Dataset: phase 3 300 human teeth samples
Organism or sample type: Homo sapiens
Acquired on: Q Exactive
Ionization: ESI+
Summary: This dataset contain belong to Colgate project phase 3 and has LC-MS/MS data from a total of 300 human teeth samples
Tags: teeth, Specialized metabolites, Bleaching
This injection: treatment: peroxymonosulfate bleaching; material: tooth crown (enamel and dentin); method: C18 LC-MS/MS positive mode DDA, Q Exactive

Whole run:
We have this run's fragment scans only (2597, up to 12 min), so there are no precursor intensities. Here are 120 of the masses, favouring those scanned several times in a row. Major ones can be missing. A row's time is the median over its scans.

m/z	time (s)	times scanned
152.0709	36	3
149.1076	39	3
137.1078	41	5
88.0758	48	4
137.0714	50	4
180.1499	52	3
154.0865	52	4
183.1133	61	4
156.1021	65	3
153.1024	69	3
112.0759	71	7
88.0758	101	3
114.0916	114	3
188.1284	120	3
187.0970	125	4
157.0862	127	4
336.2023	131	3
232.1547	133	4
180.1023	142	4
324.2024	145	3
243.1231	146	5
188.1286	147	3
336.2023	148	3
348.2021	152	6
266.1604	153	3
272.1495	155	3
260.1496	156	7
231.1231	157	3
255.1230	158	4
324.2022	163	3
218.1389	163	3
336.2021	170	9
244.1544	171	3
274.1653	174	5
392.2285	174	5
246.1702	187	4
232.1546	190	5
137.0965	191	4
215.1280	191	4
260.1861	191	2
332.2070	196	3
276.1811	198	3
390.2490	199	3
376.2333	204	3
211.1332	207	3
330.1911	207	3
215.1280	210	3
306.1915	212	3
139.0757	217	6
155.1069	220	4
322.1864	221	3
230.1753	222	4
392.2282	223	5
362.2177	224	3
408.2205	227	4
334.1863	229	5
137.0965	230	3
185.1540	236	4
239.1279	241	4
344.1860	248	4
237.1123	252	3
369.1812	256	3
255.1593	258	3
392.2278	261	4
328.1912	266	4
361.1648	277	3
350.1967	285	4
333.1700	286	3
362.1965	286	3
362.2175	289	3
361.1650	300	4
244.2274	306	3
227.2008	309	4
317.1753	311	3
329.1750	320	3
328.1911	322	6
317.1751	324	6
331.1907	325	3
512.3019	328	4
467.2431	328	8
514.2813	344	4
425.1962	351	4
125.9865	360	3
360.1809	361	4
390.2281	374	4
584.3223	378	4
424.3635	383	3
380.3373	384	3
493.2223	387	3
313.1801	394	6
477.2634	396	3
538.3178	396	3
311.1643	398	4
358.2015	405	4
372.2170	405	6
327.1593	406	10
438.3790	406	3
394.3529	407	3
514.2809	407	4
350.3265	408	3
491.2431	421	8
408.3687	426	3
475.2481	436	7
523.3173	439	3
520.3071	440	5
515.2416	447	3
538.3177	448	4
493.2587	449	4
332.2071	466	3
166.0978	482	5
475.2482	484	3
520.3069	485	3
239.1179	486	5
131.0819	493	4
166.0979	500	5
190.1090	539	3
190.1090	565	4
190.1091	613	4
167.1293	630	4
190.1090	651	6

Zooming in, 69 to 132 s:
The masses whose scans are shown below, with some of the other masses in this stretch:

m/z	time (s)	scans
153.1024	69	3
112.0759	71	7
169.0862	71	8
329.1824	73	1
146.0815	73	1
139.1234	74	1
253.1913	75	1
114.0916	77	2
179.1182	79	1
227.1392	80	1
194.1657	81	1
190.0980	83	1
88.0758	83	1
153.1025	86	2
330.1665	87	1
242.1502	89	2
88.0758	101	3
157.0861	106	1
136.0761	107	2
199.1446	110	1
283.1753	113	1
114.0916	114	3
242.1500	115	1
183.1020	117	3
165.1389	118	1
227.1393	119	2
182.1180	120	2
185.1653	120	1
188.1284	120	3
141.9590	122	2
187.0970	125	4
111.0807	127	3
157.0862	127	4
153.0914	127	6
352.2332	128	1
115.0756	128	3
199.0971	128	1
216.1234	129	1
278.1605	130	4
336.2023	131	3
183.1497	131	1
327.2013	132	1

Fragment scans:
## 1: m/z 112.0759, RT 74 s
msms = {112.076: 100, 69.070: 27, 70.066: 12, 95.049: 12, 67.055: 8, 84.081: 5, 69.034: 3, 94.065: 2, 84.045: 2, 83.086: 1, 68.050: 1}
The ion is C6H10NO+. Confidence 1.00.
Annotated peaks:
  67.055 C5H7+ (CH3NO lost)
  68.050 C4H6N+ (C2H4O lost)
  69.034 C4H5O+ (C2H5N lost)
  69.070 C5H9+ (HNCO lost)
  70.066 C4H8N+ (C2H2O lost)
  84.045 C4H6NO+ (C2H4 lost)
  84.081 C5H10N+ (CO lost)
  94.065 C6H8N+ (H2O lost)
  95.049 C6H7O+ (NH3 lost)
  112.076 C6H10NO+ (precursor)

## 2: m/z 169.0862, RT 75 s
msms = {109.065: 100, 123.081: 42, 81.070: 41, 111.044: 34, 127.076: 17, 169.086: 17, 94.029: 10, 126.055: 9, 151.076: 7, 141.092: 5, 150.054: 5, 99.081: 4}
The ion is C9H13O3+. Confidence 1.00.
Annotated peaks:
  81.070 C6H9+ (C3H4O3 lost)
  99.081 C6H11O+ (C3H2O2 lost)
  109.065 C7H9O+ (C2H4O2 lost)
  111.044 C6H7O2+ (C3H6O lost)
  127.076 C7H11O2+ (C2H2O lost)
  141.092 C8H13O2+ (CO lost)
  151.076 C9H11O2+ (H2O lost)
  169.086 C9H13O3+ (precursor)

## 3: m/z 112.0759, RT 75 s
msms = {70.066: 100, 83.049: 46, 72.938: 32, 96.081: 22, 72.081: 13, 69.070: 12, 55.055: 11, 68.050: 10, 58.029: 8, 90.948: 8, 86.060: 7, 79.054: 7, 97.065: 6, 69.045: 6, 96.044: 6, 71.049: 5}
The ion is C6H10NO+. Confidence 1.00.
Annotated peaks:
  55.055 C4H7+ (C2H3NO lost)
  58.029 C2H4NO+ (C4H6 lost)
  68.050 C4H6N+ (C2H4O lost)
  69.070 C5H9+ (HNCO lost)
  70.066 C4H8N+ (C2H2O lost)
  71.049 C4H7O+ (C2H3N lost)
  83.049 C5H7O+ (CH3N lost)
  86.060 C4H8NO+ (C2H2 lost)
  96.044 C5H6NO+ (CH4 lost)

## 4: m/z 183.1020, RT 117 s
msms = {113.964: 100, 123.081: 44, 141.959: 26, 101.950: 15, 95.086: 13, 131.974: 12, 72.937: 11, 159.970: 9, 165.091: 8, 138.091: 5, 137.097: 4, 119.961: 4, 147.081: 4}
Ion C10H15O3+, likely [M+H]+ of C10H14O3; structure open. Much of the strong signal is not assigned to this ion.

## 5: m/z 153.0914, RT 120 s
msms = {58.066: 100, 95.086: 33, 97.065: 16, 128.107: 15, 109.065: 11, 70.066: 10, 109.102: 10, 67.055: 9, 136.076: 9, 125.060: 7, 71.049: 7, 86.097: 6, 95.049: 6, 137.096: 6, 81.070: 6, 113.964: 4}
Neutral losses: CO2 to 109.102. Small ions: 125.060 C7H9O2+, 109.102 C8H13+, 109.065 C7H9O+, 97.065 C6H9O+, 95.086 C7H11+, 95.049 C6H7O+, 81.070 C6H9+, 71.049 C4H7O+, 67.055 C5H7+, 58.066 C3H8N+. Formula: undetermined. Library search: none.

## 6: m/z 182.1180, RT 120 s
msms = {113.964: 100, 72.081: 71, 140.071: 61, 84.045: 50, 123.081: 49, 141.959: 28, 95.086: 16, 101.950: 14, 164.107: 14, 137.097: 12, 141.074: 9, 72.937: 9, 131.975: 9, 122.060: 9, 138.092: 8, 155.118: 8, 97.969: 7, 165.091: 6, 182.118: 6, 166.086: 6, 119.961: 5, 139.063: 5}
Ion C10H16NO2+, likely [M+H]+ of C10H15NO2; structure open. Confidence 0.89.
Annotated peaks:
  72.081 C4H10N+ (C6H6O2 lost)
  84.045 C4H6NO+ (C6H10O lost)
  95.086 C7H11+ (C3H5NO2 lost)
  122.060 C7H8NO+ (C3H8O lost)
  137.097 C9H13O+ (CH3NO lost)
  138.092 C8H12NO+ (C2H4O lost)
  140.071 C7H10NO2+ (C3H6 lost)
  164.107 C10H14NO+ (H2O lost)
  165.091 C10H13O2+ (NH3 lost)
  166.086 C9H12NO2+ (CH4 lost)
  182.118 C10H16NO2+ (precursor)

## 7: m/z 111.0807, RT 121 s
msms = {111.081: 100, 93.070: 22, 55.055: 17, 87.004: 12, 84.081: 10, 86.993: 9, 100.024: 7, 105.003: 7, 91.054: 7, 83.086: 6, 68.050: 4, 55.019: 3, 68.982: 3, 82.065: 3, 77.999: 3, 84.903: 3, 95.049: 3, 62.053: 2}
Neutral losses: H2O to 93.070, CO to 83.086, C4H8 to 55.019. Small ions: 93.070 C7H9+, 83.086 C6H11+, 82.065 C5H8N+, 68.050 C4H6N+, 55.055 C4H7+, 55.019 C3H3O+. Formula: undetermined. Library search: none.

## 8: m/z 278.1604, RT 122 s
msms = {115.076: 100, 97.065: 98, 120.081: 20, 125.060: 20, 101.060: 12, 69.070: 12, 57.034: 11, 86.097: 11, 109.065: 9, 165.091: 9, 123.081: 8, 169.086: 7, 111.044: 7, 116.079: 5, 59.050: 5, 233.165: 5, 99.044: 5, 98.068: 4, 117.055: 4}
Ion C12H24NO6+, likely [M+NH4]+ of C12H20O6; structure open. Confidence 0.91.
Annotated peaks:
  57.034 C3H5O+
  59.050 C3H7O+
  69.070 C5H9+
  97.065 C6H9O+ (C6H15NO5 lost)
  99.044 C5H7O2+ (C7H17NO4 lost)
  101.060 C5H9O2+ (C7H15NO4 lost)
  109.065 C7H9O+
  111.044 C6H7O2+
  115.076 C6H11O2+ (C6H13NO4 lost)
  117.055 C5H9O3+ (C7H15NO3 lost)
  125.060 C7H9O2+
  165.091 C10H13O2+
  169.086 C9H13O3+

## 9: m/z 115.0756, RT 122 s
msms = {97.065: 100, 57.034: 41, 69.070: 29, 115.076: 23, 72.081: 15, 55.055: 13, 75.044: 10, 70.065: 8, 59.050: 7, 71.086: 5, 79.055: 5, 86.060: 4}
The ion is C6H11O2+. Confidence 1.00.
Annotated peaks:
  55.055 C4H7+ (C2H4O2 lost)
  57.034 C3H5O+ (C3H6O lost)
  59.050 C3H7O+ (C3H4O lost)
  69.070 C5H9+ (CH2O2 lost)
  71.086 C5H11+ (CO2 lost)
  75.044 C3H7O2+ (C3H4 lost)
  79.055 C6H7+ (2 H2O lost)
  97.065 C6H9O+ (H2O lost)
  115.076 C6H11O2+ (precursor)

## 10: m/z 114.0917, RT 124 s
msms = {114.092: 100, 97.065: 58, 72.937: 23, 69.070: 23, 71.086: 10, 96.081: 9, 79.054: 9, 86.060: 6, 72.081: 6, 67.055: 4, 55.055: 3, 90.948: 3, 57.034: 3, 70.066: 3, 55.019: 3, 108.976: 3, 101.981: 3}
Ion C6H12NO+, likely [M+H]+ of C6H11NO; structure open. Confidence 0.89.
Annotated peaks:
  55.019 C3H3O+ (C3H9N lost)
  55.055 C4H7+ (C2H5NO lost)
  57.034 C3H5O+ (C3H7N lost)
  67.055 C5H7+ (CH5NO lost)
  69.070 C5H9+ (CH3NO lost)
  70.066 C4H8N+ (C2H4O lost)
  71.086 C5H11+ (HNCO lost)
  72.081 C4H10N+ (C2H2O lost)
  79.054 C6H7+ (H2O + NH3 lost)
  86.060 C4H8NO+ (C2H4 lost)
  96.081 C6H10N+ (H2O lost)
  97.065 C6H9O+ (NH3 lost)
  114.092 C6H12NO+ (precursor)

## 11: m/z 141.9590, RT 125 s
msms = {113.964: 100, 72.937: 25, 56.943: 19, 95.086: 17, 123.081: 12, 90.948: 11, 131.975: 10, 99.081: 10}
Reads as iron adduct ion (FeC3H4NO2+). Confidence 0.97.

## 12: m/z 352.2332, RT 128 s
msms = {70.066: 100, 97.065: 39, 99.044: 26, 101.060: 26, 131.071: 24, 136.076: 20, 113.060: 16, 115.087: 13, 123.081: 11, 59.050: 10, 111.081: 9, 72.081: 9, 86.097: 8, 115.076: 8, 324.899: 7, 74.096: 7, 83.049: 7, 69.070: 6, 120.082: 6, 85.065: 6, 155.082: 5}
Ion formula probably C16H34NO7+. Confidence 0.82.
Annotated peaks:
  59.050 C3H7O+
  69.070 C5H9+
  83.049 C5H7O+
  85.065 C5H9O+
  97.065 C6H9O+
  99.044 C5H7O2+
  101.060 C5H9O2+
  111.081 C7H11O+
  113.060 C6H9O2+
  115.076 C6H11O2+
  131.071 C6H11O3+

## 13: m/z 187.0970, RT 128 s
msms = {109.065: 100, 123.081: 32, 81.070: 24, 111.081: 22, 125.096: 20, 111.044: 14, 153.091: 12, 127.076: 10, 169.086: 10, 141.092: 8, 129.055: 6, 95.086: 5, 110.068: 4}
The ion is C9H15O4+. Confidence 0.99.
Annotated peaks:
  81.070 C6H9+ (C3H6O4 lost)
  95.086 C7H11+ (C2H4O4 lost)
  109.065 C7H9O+ (C2H6O3 lost)
  111.044 C6H7O2+ (C3H8O2 lost)
  111.081 C7H11O+ (C2H4O3 lost)
  125.096 C8H13O+ (CH2O3 lost)
  127.076 C7H11O2+ (C2H4O2 lost)
  129.055 C6H9O3+ (C3H6O lost)
  141.092 C8H13O2+ (CH2O2 lost)
  169.086 C9H13O3+ (H2O lost)

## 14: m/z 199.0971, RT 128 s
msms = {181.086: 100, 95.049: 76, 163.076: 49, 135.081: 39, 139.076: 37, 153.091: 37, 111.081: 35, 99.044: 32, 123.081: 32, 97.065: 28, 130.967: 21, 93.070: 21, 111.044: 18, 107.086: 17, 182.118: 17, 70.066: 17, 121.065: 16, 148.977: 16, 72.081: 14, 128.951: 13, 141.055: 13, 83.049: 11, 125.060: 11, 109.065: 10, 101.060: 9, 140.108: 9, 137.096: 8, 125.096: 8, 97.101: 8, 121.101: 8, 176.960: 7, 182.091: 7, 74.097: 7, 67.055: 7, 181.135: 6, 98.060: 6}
Precursor ion composition C10H15O4+; no structure assigned.
Annotated peaks:
  67.055 C5H7+ (C5H8O4 lost)
  83.049 C5H7O+ (C5H8O3 lost)
  93.070 C7H9+ (C3H6O4 lost)
  95.049 C6H7O+ (C4H8O3 lost)
  97.065 C6H9O+ (C4H6O3 lost)
  97.101 C7H13+ (C3H2O4 lost)
  99.044 C5H7O2+ (C5H8O2 lost)
  101.060 C5H9O2+ (C5H6O2 lost)
  107.086 C8H11+ (C2H4O4 lost)
  109.065 C7H9O+ (C3H6O3 lost)
  111.044 C6H7O2+ (C4H8O2 lost)
  111.081 C7H11O+ (C3H4O3 lost)
  121.065 C8H9O+ (C2H6O3 lost)
  121.101 C9H13+ (CH2O4 lost)
  125.060 C7H9O2+ (C3H6O2 lost)
  125.096 C8H13O+ (C2H2O3 lost)
  135.081 C9H11O+ (CH2O2 + H2O lost)
  137.096 C9H13O+ (CH2O3 lost)
  139.076 C8H11O2+ (C2H4O2 lost)
  141.055 C7H9O3+ (C3H6O lost)
  153.091 C9H13O2+ (CH2O2 lost)
  163.076 C10H11O2+ (2 H2O lost)
  181.086 C10H13O3+ (H2O lost)

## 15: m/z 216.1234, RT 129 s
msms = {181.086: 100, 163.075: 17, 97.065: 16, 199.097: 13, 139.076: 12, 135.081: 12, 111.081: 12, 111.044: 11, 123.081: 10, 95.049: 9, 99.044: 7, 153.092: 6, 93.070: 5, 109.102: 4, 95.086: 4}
Ion C10H18NO4+, likely [M+NH4]+ of C10H14O4; structure open. Confidence 0.94.
Structure candidates for C10H14O4 [M+NH4]+, most likely first:
  15% 1-(2-methyl-5-oxooxolan-2-yl)pentane-1,4-dione, CC(=O)CCC(=O)C1(C)CCC(=O)O1
  3% 5-methyl-5-[(5-oxooxolan-2-yl)methyl]oxolan-2-one, CC1(CC2CCC(=O)O2)CCC(=O)O1
  82% other
Annotated peaks:
  93.070 C7H9+ (C3H9NO4 lost)
  95.049 C6H7O+ (C4H11NO3 lost)
  95.086 C7H11+ (C3H7NO4 lost)
  97.065 C6H9O+ (C4H9NO3 lost)
  99.044 C5H7O2+ (C5H11NO2 lost)
  109.102 C8H13+ (C2H5NO4 lost)
  111.044 C6H7O2+ (C4H11NO2 lost)
  111.081 C7H11O+ (C3H7NO3 lost)
  135.081 C9H11O+
  139.076 C8H11O2+ (C2H7NO2 lost)
  153.092 C9H13O2+ (CH5NO2 lost)
  163.075 C10H11O2+ (2 H2O + NH3 lost)
  181.086 C10H13O3+ (H2O + NH3 lost)
  199.097 C10H15O4+ (NH3 lost)

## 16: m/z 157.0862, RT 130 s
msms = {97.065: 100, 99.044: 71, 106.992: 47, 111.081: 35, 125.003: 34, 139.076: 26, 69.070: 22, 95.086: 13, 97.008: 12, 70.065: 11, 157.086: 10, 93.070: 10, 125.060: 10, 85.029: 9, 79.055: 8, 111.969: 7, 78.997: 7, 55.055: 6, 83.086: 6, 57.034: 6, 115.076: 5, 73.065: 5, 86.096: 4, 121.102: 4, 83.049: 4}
Neutral losses: H2O to 139.076, CH2O2 to 111.081, C2H4O2 to 97.065, CH2O2 + H2O to 93.070. Small ions: 125.060 C7H9O2+, 115.076 C6H11O2+, 111.081 C7H11O+, 99.044 C5H7O2+, 97.065 C6H9O+, 95.086 C7H11+, 93.070 C7H9+, 85.029 C4H5O2+, 83.086 C6H11+, 79.055 C6H7+, 73.065 C4H9O+, 69.070 C5H9+, 57.034 C3H5O+, 55.055 C4H7+. Formula: undetermined. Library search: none.

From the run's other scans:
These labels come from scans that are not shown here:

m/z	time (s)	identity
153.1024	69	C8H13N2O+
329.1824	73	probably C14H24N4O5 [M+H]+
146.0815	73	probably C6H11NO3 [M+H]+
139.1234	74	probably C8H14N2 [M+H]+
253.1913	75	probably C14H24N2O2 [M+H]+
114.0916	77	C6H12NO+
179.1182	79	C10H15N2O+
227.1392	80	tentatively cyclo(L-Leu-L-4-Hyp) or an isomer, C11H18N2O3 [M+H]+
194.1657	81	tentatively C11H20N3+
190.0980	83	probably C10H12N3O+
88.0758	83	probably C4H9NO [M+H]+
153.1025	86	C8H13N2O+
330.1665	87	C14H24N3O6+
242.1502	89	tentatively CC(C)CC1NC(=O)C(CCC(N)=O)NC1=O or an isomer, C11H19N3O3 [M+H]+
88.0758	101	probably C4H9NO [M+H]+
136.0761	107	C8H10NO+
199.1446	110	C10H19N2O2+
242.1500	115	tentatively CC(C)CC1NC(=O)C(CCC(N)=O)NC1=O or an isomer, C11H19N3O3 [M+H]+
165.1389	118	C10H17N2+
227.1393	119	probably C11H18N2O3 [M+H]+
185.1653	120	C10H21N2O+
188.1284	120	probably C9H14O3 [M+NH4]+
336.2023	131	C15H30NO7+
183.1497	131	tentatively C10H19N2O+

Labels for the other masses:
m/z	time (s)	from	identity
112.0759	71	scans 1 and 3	C6H10NO+
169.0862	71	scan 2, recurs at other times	C9H13O3+ (perhaps background, or a peak's tail)
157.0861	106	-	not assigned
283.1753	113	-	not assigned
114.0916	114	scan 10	probably C6H11NO [M+H]+
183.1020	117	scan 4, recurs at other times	probably C10H14O3 [M+H]+ (the spectrum may be mixed) (perhaps background, or a peak's tail)
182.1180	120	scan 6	probably C10H15NO2 [M+H]+
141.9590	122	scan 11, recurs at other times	probably an iron adduct ion (perhaps background, or a peak's tail)
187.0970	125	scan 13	C9H15O4+
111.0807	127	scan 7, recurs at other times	not assigned (perhaps background, or a peak's tail)
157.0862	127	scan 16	not assigned
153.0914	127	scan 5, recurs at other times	not assigned (perhaps background, or a peak's tail)
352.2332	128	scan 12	tentatively C16H34NO7+
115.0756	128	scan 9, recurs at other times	C6H11O2+ (perhaps background, or a peak's tail)
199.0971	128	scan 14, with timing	probably [M+H]+ of the molecule that gives 216.1234 (C10H14O4)
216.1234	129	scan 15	probably C10H14O4 [M+NH4]+
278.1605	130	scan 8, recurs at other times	probably C12H20O6 [M+NH4]+ (perhaps background, or a peak's tail)
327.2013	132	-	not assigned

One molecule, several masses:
- At 129 s, 2 masses probably come from one molecule, C10H14O4: 216.1234 [M+NH4]+ and 199.0971 [M+H]+.